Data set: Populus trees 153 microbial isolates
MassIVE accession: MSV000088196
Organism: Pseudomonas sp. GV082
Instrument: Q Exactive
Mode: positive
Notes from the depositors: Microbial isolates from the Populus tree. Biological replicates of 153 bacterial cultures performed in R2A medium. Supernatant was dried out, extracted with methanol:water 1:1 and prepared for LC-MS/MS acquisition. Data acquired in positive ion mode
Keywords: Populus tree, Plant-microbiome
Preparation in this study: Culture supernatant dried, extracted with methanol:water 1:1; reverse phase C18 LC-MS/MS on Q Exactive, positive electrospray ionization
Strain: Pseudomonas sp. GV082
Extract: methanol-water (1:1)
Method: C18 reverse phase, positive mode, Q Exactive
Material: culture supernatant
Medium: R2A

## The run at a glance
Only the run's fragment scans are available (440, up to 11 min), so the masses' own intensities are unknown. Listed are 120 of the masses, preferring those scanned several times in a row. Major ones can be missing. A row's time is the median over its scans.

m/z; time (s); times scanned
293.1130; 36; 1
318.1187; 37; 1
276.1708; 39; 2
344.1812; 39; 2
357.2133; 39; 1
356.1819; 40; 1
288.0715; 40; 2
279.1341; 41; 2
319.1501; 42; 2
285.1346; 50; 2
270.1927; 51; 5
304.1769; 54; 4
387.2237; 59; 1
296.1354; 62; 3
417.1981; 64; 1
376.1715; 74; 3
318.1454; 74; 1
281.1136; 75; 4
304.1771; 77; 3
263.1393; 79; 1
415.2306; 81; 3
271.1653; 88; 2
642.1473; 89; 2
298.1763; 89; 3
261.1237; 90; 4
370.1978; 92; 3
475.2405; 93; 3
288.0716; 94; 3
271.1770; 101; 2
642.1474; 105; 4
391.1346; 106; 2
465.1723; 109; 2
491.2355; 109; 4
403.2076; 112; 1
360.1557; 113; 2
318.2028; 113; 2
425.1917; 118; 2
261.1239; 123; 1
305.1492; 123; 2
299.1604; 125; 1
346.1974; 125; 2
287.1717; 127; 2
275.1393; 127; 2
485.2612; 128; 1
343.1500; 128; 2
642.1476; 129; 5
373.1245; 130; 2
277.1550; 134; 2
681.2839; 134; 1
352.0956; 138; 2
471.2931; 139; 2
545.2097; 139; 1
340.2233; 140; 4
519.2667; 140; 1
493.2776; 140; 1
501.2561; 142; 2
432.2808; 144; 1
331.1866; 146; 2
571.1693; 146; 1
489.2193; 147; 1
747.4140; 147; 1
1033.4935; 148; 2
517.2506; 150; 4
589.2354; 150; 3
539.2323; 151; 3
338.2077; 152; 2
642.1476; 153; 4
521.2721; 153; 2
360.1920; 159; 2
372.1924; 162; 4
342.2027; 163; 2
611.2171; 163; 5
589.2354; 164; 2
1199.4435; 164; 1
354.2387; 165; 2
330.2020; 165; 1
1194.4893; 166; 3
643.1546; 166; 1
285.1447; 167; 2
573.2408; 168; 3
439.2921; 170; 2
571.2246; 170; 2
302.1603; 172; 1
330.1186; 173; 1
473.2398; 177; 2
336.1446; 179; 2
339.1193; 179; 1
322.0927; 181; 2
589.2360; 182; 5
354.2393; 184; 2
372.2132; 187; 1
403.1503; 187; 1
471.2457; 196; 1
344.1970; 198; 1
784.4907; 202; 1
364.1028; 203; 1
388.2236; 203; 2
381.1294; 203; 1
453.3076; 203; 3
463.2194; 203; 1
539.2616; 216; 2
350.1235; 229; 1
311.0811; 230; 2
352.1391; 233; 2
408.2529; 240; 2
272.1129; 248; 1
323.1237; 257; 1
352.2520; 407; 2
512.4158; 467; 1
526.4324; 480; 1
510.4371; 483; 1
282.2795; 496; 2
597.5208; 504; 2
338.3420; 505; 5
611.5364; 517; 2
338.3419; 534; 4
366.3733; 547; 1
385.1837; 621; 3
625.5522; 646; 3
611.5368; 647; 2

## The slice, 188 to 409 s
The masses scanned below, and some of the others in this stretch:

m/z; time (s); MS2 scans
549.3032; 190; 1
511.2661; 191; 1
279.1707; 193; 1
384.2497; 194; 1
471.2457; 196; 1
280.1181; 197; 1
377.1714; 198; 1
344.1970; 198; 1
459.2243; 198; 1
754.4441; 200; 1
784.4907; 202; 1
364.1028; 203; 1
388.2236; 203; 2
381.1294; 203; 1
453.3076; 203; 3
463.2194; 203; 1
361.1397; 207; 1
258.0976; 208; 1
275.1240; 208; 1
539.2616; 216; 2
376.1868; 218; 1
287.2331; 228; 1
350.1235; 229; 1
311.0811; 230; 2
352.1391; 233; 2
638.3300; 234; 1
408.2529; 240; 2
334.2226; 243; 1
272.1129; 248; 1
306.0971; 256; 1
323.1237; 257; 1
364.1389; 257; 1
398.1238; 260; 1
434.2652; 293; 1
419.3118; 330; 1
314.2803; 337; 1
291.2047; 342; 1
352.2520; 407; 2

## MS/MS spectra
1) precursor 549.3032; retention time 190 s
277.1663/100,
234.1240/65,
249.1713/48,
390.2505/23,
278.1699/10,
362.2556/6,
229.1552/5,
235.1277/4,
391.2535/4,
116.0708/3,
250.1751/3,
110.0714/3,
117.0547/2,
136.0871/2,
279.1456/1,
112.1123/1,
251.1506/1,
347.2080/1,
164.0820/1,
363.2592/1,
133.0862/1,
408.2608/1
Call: Best ion formula, uncertain: C26H41N6O7+. A better scan would help confirm this.
Peaks:
229.1552 C11H21N2O3+
234.1240 C12H16N3O2+
249.1713 C13H21N4O+
277.1663 C14H21N4O2+
362.2556 C19H32N5O2+

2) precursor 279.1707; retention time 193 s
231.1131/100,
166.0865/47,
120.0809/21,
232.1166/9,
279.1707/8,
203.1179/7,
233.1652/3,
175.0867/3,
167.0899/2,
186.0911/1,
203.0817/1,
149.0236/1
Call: Tentatively H-Leu-Phe-OH, CC(C)CC(N)C(=O)NC(Cc1ccccc1)C(=O)O or a related isomer (C15H22N2O3, [M+H]+). Likely class: Carboxylic acids and derivatives.
Peaks:
120.0809 C8H10N+
166.0865 C9H12NO2+
203.1179 C12H15N2O+ loss of C3H8O2
231.1131 C13H15N2O2+
279.1707 precursor

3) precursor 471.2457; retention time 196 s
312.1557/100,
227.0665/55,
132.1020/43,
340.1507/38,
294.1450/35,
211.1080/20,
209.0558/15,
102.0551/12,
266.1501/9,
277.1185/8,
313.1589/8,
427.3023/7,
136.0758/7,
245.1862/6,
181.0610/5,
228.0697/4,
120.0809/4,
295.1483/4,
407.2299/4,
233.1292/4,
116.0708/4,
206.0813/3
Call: Best ion formula, uncertain: C21H35N4O8+.
Peaks:
102.0551 C4H8NO2+
120.0809 C8H10N+
132.1020 C6H14NO2+
136.0758 C8H10NO+
181.0610 C8H9N2O3+
209.0558 C9H9N2O4+
211.1080 C10H15N2O3+
227.0665 C9H11N2O5+
245.1862 C12H25N2O3+
266.1501 C13H20N3O3+
277.1185 C14H17N2O4+
294.1450 C14H20N3O4+
312.1557 C14H22N3O5+
340.1507 C15H22N3O6+

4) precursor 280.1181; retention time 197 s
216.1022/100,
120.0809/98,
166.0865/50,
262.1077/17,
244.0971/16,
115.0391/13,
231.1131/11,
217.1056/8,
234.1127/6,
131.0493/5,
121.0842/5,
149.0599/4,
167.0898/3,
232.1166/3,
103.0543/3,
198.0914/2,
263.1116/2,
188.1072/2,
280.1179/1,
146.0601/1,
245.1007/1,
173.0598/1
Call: Likely formula C14H17NO5 ([M+H]+, ion C14H18NO5+).
Peaks:
115.0391 C5H7O3+
120.0809 C8H10N+
131.0493 C9H7O+
166.0865 C9H12NO2+
216.1022 C13H14NO2+ loss of CH2O2 + H2O
234.1127 C13H16NO3+ loss of CH2O2
244.0971 C14H14NO3+ loss of 2 H2O
262.1077 C14H16NO4+ loss of H2O
280.1179 precursor
Ranked candidates for C14H17NO5 [M+H]+:
14% 5-[[(1S)-1-carboxy-2-phenylethyl]amino]-5-oxopentanoic acid, O=C(O)CCCC(=O)NC(Cc1ccccc1)C(=O)O
4% CC(CC(=O)NC(Cc1ccccc1)C(=O)O)C(=O)O (in silico)
4% CC(CC(=O)O)C(=O)NC(Cc1ccccc1)C(=O)O (in silico)
78% none of these

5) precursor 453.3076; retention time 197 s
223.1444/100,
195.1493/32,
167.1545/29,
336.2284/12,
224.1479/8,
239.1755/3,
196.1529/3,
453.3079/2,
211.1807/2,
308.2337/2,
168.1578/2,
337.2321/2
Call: Likely formula C23H40N4O5 ([M+H]+, ion C23H41N4O5+).
Peaks:
167.1545 C10H19N2+
195.1493 C11H19N2O+
223.1444 C12H19N2O2+
336.2284 C18H30N3O3+
453.3079 precursor

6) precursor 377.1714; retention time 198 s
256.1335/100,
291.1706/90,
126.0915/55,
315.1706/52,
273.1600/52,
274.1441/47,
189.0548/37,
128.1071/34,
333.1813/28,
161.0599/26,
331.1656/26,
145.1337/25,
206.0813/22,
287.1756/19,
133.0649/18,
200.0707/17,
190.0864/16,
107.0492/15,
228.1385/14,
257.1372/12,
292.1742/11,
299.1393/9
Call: Likely formula C19H24N2O6 ([M+H]+, ion C19H25N2O6+). A better scan would help confirm this.
Peaks:
107.0492 C7H7O+
126.0915 C7H12NO+
128.1071 C7H14NO+
133.0649 C9H9O+
145.1337 C7H17N2O+
161.0599 C10H9O2+
189.0548 C11H9O3+
190.0864 C11H12NO2+
200.0707 C12H10NO2+
206.0813 C11H12NO3+
228.1385 C15H18NO+
256.1335 C16H18NO2+
273.1600 C16H21N2O2+
274.1441 C16H20NO3+
287.1756 C17H23N2O2+ loss of C2H2O4
291.1706 C16H23N2O3+ loss of C3H2O3
299.1393 C17H19N2O3+ loss of C2H6O3
315.1706 C18H23N2O3+ loss of CH2O3
331.1656 C18H23N2O4+ loss of CH2O2
333.1813 C18H25N2O4+ loss of CO2

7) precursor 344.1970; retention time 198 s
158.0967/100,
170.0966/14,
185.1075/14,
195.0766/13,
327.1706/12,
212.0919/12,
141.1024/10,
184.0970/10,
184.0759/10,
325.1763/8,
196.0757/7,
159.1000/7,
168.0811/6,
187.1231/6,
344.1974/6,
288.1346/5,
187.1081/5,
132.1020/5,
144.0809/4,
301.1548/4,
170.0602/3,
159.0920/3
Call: Likely formula C19H25N3O3 ([M+H]+, ion C19H26N3O3+).
Peaks:
132.1020 C6H14NO2+
141.1024 C7H13N2O+
144.0809 C10H10N+
158.0967 C11H12N+
168.0811 C12H10N+
170.0966 C12H12N+
184.0759 C12H10NO+
184.0970 C9H14NO3+
185.1075 C12H13N2+
187.1081 C8H15N2O3+
187.1231 C12H15N2+
195.0766 C9H11N2O3+
196.0757 C13H10NO+
288.1346 C15H18N3O3+ loss of C4H8
327.1706 C19H23N2O3+ loss of NH3
344.1974 precursor
Ranked candidates for C19H25N3O3 [M+H]+:
11% CCC(C)C(NC(=O)C1Cc2c([nH]c3ccccc23)C(C)N1)C(=O)O (in silico)
3% CC(C)CC(NC(=O)C1Cc2c([nH]c3ccccc23)C(C)N1)C(=O)O (in silico)
86% none of these

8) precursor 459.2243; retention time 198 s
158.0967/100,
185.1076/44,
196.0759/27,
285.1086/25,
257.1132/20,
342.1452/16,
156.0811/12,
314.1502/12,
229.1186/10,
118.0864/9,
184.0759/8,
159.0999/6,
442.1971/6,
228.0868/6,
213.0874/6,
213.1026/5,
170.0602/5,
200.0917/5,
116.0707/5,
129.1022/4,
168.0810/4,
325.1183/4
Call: Likely formula C23H30N4O6 ([M+H]+, ion C23H31N4O6+). Likely class: Carboxylic acids and derivatives.
Peaks:
116.0707 C5H10NO2+
118.0864 C5H12NO2+
129.1022 C6H13N2O+
156.0811 C11H10N+
158.0967 C11H12N+
170.0602 C11H8NO+
184.0759 C12H10NO+
185.1076 C12H13N2+
196.0759 C13H10NO+
200.0917 C9H14NO4+
213.0874 C9H13N2O4+
213.1026 C13H13N2O+
228.0868 C10H14NO5+
229.1186 C10H17N2O4+
257.1132 C11H17N2O5+
285.1086 C12H17N2O6+
314.1502 C17H20N3O3+
342.1452 C18H20N3O4+
442.1971 C23H28N3O6+ loss of NH3

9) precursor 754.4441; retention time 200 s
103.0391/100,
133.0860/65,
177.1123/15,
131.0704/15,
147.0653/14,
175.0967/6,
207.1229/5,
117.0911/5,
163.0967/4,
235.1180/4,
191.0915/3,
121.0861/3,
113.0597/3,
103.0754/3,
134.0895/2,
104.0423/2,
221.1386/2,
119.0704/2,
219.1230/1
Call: Likely formula C32H64O18 ([M+NH4]+, ion C32H68NO18+).
Peaks:
103.0391 C4H7O3+
117.0911 C6H13O2+
131.0704 C6H11O3+
133.0860 C6H13O3+
147.0653 C6H11O4+
163.0967 C7H15O4+
175.0967 C8H15O4+
177.1123 C8H17O4+
207.1229 C9H19O5+
235.1180 C10H19O6+

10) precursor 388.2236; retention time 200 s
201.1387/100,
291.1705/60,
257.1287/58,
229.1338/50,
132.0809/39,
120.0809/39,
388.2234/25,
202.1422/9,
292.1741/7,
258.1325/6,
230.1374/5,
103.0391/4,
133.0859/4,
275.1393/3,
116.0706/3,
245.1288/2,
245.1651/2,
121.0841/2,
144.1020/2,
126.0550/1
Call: Likely formula C21H29N3O4 ([M+H]+, ion C21H30N3O4+). Likely class: Carboxylic acids and derivatives.
Peaks:
103.0391 C4H7O3+
120.0809 C8H10N+
132.0809 C9H10N+
201.1387 C13H17N2+
229.1338 C14H17N2O+
257.1287 C15H17N2O2+
291.1705 C16H23N2O3+ loss of C5H7NO
388.2234 precursor

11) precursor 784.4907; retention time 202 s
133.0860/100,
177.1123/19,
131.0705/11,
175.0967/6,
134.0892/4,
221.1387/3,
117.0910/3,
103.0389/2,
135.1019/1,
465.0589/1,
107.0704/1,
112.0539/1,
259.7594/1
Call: [M+NH4]+ of C34H70O18; best candidate, uncertain: HO-PEG17-OH, OCCOCCOCCOCCOCCOCCOCCOCCOCCOCCOCCOCCOCCOCCOCCOCCOCCO.
Peaks:
131.0705 C6H11O3+
133.0860 C6H13O3+
175.0967 C8H15O4+
177.1123 C8H17O4+
Ranked candidates for C34H70O18 [M+NH4]+:
57% HO-PEG17-OH, OCCOCCOCCOCCOCCOCCOCCOCCOCCOCCOCCOCCOCCOCCOCCOCCOCCO
43% none of these

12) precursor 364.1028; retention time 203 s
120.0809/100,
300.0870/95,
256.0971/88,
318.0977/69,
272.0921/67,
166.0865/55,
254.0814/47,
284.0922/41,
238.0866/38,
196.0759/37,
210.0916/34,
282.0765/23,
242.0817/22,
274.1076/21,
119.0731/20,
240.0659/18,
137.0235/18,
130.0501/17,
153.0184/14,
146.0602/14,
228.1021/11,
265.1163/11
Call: Composition C17H18NO8+; not identified further. Likely class: Carboxylic acids and derivatives.
Peaks:
119.0731 C8H9N+•
120.0809 C8H10N+
130.0501 C5H8NO3+
137.0235 C7H5O3+
146.0602 C9H8NO+
153.0184 C7H5O4+
166.0865 C9H12NO2+
196.0759 C13H10NO+
210.0916 C14H12NO+
228.1021 C14H14NO2+
238.0866 C15H12NO2+
240.0659 C14H10NO3+
242.0817 C14H12NO3+
254.0814 C15H12NO3+
256.0971 C15H14NO3+
272.0921 C15H14NO4+ loss of C2H4O4
274.1076 C15H16NO4+ loss of C2H2O4
282.0765 C16H12NO4+
284.0922 C16H14NO4+ loss of CH4O4
300.0870 C16H14NO5+ loss of CH2O2 + H2O
318.0977 C16H16NO6+ loss of CH2O2

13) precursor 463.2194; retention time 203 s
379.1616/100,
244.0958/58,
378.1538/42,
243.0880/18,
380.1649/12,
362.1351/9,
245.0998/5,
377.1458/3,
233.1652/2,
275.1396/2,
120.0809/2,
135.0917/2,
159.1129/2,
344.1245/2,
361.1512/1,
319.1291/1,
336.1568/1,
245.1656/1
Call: Tentative formulas, best first: C22H31N4O7+ 0.13.

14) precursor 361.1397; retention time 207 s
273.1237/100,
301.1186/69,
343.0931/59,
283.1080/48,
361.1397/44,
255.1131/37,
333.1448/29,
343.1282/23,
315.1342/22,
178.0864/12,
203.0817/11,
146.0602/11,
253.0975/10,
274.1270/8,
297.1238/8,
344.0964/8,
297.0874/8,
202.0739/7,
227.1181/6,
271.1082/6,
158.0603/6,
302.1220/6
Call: Likely formula C18H20N2O6 ([M+H]+, ion C18H21N2O6+).
Peaks:
146.0602 C9H8NO+
158.0603 C10H8NO+
178.0864 C10H12NO2+
203.0817 C11H11N2O2+
227.1181 C14H15N2O+
253.0975 C15H13N2O2+
255.1131 C15H15N2O2+
271.1082 C15H15N2O3+ loss of C3H6O3
273.1237 C15H17N2O3+ loss of C3H4O3
283.1080 C16H15N2O3+ loss of C2H6O3
297.0874 C16H13N2O4+
297.1238 C17H17N2O3+ loss of CH2O2 + H2O
301.1186 C16H17N2O4+ loss of C2H4O2
315.1342 C17H19N2O4+ loss of CH2O2
333.1448 C17H21N2O5+ loss of CO
343.1282 C18H19N2O5+ loss of H2O
361.1397 precursor

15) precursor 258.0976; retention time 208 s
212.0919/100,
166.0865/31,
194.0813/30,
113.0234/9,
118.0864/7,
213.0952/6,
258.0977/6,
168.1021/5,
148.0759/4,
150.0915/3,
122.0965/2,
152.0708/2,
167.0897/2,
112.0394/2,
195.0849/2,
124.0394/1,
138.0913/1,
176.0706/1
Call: Composition C11H16NO6+; not identified further.
Peaks:
113.0234 C5H5O3+
118.0864 C5H12NO2+
166.0865 C9H12NO2+ loss of C2H4O4
168.1021 C9H14NO2+ loss of C2H2O4
194.0813 C10H12NO3+ loss of CH2O2 + H2O
212.0919 C10H14NO4+ loss of CH2O2
258.0977 precursor

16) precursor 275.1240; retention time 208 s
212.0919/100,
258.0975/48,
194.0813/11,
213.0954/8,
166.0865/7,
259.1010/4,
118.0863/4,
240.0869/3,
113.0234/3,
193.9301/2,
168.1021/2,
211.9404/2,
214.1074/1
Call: Likely formula C11H15NO6 ([M+NH4]+, ion C11H19N2O6+).
Peaks:
166.0865 C9H12NO2+
194.0813 C10H12NO3+
212.0919 C10H14NO4+ loss of CH5NO2
258.0975 C11H16NO6+ loss of NH3
Ranked candidates for C11H15NO6 [M+NH4]+:
12% CC(C)C(NC(=O)C(O)=CC=CC(=O)O)C(=O)O (in silico)
88% none of these

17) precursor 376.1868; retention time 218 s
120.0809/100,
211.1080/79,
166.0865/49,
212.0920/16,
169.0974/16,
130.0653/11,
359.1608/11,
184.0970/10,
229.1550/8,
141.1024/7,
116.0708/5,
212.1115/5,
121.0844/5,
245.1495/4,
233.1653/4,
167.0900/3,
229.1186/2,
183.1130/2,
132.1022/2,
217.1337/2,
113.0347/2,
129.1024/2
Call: Composition C19H26N3O5+; not identified further.
Peaks:
116.0708 C5H10NO2+
120.0809 C8H10N+
130.0653 C9H8N+
141.1024 C7H13N2O+
166.0865 C9H12NO2+
169.0974 C8H13N2O2+
184.0970 C9H14NO3+
211.1080 C10H15N2O3+
212.0920 C10H14NO4+
229.1550 C11H21N2O3+
245.1495 C11H21N2O4+
359.1608 C19H23N2O5+ loss of NH3

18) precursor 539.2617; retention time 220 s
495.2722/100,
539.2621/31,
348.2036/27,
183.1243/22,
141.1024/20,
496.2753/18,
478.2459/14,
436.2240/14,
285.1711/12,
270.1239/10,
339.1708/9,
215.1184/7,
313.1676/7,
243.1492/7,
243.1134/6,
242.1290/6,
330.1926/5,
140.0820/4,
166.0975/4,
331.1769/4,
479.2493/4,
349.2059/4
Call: Likely formula C27H34N6O6 ([M+H]+, ion C27H35N6O6+).
Peaks:
140.0820 C6H10N3O+
141.1024 C7H13N2O+
166.0975 C8H12N3O+
183.1243 C8H15N4O+
215.1184 C13H15N2O+
242.1290 C14H16N3O+
243.1134 C14H15N2O2+
243.1492 C15H19N2O+
270.1239 C15H16N3O2+
285.1711 C16H21N4O+
339.1708 C20H23N2O3+
348.2036 C17H26N5O3+
436.2240 C25H30N3O4+
478.2459 C26H32N5O4+ loss of CH3NO2
495.2722 C26H35N6O4+ loss of CO2
539.2621 precursor

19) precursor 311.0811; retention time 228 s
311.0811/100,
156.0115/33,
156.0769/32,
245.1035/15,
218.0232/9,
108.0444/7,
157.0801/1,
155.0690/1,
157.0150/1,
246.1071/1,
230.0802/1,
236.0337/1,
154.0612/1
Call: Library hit: Sulfadimethoxine; C12H14N4O4S; [M+H]+; COc1cc(NS(=O)(=O)c2ccc(N)cc2)nc(OC)n1.
Peaks:
108.0444 C6H6NO+
156.0115 C6H6NO2S+ (piece *S(=O)(=O)c1ccc(N)cc1)
156.0769 C6H10N3O2+ (piece *Nc1cc(OC)nc(OC)n1)
218.0232 C6H8N3O4S+ (piece *S(=O)(=O)Nc1cc(OC)nc(OC)n1)
245.1035 C12H13N4O2+ loss of H2O2S
311.0811 precursor

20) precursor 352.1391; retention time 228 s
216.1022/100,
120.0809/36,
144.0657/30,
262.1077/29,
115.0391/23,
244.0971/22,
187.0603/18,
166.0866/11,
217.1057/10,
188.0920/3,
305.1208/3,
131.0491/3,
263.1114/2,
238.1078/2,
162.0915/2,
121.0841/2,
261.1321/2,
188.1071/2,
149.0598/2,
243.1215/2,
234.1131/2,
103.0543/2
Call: Likely formula C17H21NO7 ([M+H]+, ion C17H22NO7+).
Peaks:
115.0391 C5H7O3+
120.0809 C8H10N+
144.0657 C6H10NO3+
166.0866 C9H12NO2+
187.0603 C8H11O5+
216.1022 C13H14NO2+
244.0971 C14H14NO3+
262.1077 C14H16NO4+ loss of C3H6O3

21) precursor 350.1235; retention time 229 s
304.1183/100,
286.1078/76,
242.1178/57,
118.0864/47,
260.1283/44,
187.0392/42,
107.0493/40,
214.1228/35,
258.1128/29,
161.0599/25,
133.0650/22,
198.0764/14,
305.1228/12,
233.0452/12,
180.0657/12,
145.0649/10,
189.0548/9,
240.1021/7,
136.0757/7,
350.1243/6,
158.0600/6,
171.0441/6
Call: Composition C17H20NO7+; not identified further.
Peaks:
107.0493 C7H7O+
118.0864 C5H12NO2+
133.0650 C9H9O+
136.0757 C8H10NO+
145.0649 C10H9O+
158.0600 C10H8NO+
161.0599 C10H9O2+
171.0441 C11H7O2+
180.0657 C9H10NO3+
187.0392 C11H7O3+
189.0548 C11H9O3+
198.0764 C9H12NO4+
214.1228 C14H16NO+
233.0452 C12H9O5+
240.1021 C15H14NO2+
242.1178 C15H16NO2+
258.1128 C15H16NO3+ loss of C2H4O4
260.1283 C15H18NO3+ loss of C2H2O4
286.1078 C16H16NO4+ loss of CH2O2 + H2O
304.1183 C16H18NO5+ loss of CH2O2
350.1243 precursor

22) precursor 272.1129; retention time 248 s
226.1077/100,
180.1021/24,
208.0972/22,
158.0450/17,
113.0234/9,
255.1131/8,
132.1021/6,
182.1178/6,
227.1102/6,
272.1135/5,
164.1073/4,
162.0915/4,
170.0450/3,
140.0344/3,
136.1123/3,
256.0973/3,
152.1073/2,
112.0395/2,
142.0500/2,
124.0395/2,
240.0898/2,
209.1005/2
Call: Likely formula C12H17NO6 ([M+H]+, ion C12H18NO6+).
Peaks:
113.0234 C5H5O3+
132.1021 C6H14NO2+
158.0450 C6H8NO4+
164.1073 C10H14NO+
180.1021 C10H14NO2+ loss of C2H4O4
182.1178 C10H16NO2+ loss of C2H2O4
208.0972 C11H14NO3+ loss of CH2O2 + H2O
226.1077 C11H16NO4+ loss of CH2O2
272.1135 precursor

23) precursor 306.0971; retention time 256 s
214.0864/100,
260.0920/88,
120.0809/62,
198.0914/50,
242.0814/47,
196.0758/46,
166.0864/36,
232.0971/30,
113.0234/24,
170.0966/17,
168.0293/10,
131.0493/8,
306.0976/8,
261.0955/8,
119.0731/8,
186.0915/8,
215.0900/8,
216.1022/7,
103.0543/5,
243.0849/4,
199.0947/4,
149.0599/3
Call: Composition C15H16NO6+; not identified further. Likely class: Carboxylic acids and derivatives.
Peaks:
103.0543 C8H7+
113.0234 C5H5O3+
120.0809 C8H10N+
131.0493 C9H7O+
166.0864 C9H12NO2+
168.0293 C7H6NO4+
170.0966 C12H12N+
186.0915 C12H12NO+
196.0758 C13H10NO+
198.0914 C13H12NO+
214.0864 C13H12NO2+ loss of C2H4O4
216.1022 C13H14NO2+ loss of C2H2O4
232.0971 C13H14NO3+ loss of C2H2O3
242.0814 C14H12NO3+ loss of CH2O2 + H2O
260.0920 C14H14NO4+ loss of CH2O2
306.0976 precursor

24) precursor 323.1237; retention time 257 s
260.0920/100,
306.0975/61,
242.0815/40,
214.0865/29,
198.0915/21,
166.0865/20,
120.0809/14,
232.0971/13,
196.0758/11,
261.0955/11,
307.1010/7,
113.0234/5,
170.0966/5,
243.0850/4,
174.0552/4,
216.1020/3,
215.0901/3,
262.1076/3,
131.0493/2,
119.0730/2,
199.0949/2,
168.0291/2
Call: Composition C15H19N2O6+; not identified further.
Peaks:
113.0234 C5H5O3+
120.0809 C8H10N+
166.0865 C9H12NO2+
170.0966 C12H12N+
174.0552 C10H8NO2+
196.0758 C13H10NO+
198.0915 C13H12NO+
214.0865 C13H12NO2+
232.0971 C13H14NO3+ loss of C2H5NO3
242.0815 C14H12NO3+
260.0920 C14H14NO4+ loss of CH5NO2
306.0975 C15H16NO6+ loss of NH3

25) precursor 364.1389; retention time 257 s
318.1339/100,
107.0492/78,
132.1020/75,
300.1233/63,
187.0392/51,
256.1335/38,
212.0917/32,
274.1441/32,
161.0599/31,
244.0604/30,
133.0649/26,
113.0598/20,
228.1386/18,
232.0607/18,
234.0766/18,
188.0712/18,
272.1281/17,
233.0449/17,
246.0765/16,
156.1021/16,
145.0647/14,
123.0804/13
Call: Composition C18H22NO7+; not identified further.
Peaks:
107.0492 C7H7O+
113.0598 C6H9O2+
123.0804 C8H11O+
132.1020 C6H14NO2+
133.0649 C9H9O+
145.0647 C10H9O+
156.1021 C8H14NO2+
161.0599 C10H9O2+
187.0392 C11H7O3+
188.0712 C11H10NO2+
212.0917 C10H14NO4+
228.1386 C15H18NO+
232.0607 C12H10NO4+
233.0449 C12H9O5+
234.0766 C12H12NO4+
244.0604 C13H10NO4+
246.0765 C13H12NO4+
256.1335 C16H18NO2+
272.1281 C16H18NO3+ loss of C2H4O4
274.1441 C16H20NO3+ loss of C2H2O4
300.1233 C17H18NO4+ loss of CH2O2 + H2O
318.1339 C17H20NO5+ loss of CH2O2

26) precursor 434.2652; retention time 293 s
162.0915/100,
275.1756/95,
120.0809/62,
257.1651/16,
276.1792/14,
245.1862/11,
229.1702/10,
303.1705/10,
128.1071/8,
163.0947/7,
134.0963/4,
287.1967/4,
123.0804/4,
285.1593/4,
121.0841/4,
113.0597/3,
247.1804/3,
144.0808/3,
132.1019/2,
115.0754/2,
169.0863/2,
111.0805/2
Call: Likely formula C23H35N3O5 ([M+H]+, ion C23H36N3O5+).
Peaks:
120.0809 C8H10N+
123.0804 C8H11O+
128.1071 C7H14NO+
134.0963 C9H12N+
162.0915 C10H12NO+
229.1702 C15H21N2+
245.1862 C12H25N2O3+
257.1651 C16H21N2O+
275.1756 C16H23N2O2+
285.1593 C17H21N2O2+
287.1967 C14H27N2O4+
303.1705 C17H23N2O3+

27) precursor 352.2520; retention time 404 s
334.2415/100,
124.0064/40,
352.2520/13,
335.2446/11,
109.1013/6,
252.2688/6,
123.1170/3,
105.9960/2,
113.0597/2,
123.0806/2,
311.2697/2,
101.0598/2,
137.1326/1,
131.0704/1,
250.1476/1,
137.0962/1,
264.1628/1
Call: Likely formula C17H37NO4S ([M+H]+, ion C17H38NO4S+). Likely class: Organic sulfonic acids and derivatives.
Peaks:
109.1013 C8H13+
124.0064 C2H6NO3S+
252.2688 C17H34N+
334.2415 C17H36NO3S+ loss of H2O
352.2520 precursor

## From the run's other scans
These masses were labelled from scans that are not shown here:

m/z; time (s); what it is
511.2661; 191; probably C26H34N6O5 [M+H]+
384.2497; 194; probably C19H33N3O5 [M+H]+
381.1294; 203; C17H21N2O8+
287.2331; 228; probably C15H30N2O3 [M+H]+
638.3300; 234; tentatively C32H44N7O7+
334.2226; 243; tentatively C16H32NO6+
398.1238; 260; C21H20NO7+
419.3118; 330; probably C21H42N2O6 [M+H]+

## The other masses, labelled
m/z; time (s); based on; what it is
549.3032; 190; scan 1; tentatively C26H41N6O7+
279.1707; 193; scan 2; tentatively H-Leu-Phe-OH or an isomer, C15H22N2O3 [M+H]+
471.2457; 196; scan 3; tentatively C21H35N4O8+
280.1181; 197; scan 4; probably C14H17NO5 [M+H]+
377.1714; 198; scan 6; probably C19H24N2O6 [M+H]+
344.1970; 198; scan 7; probably C19H25N3O3 [M+H]+
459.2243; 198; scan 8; probably C23H30N4O6 [M+H]+
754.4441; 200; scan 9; probably C32H64O18 [M+NH4]+
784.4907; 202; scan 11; tentatively HO-PEG17-OH, C34H70O18 [M+NH4]+, usually a lab contaminant
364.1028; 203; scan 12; C17H18NO8+
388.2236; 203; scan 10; probably C21H29N3O4 [M+H]+
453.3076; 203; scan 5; probably C23H40N4O5 [M+H]+
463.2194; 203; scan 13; unknown
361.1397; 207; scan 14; probably C18H20N2O6 [M+H]+
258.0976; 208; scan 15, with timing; probably [M+H]+ of the molecule that gives 275.1240 (C11H15NO6)
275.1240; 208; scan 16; probably C11H15NO6 [M+NH4]+
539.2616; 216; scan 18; probably C27H34N6O6 [M+H]+
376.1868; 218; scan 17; C19H26N3O5+
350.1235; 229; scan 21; C17H20NO7+
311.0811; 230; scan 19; putatively Sulfadimethoxine, C12H14N4O4S [M+H]+, often an added standard
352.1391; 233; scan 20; probably C17H21NO7 [M+H]+
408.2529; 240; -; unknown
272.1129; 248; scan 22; probably C12H17NO6 [M+H]+
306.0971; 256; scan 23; C15H16NO6+
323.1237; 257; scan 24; C15H19N2O6+
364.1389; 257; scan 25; C18H22NO7+
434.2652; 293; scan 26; probably C23H35N3O5 [M+H]+
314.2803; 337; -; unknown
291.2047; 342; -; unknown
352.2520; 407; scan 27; probably C17H37NO4S [M+H]+

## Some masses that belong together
- At 208 s, 2 masses probably come from one molecule, C11H15NO6: 275.1240 [M+NH4]+ and 258.0976 [M+H]+.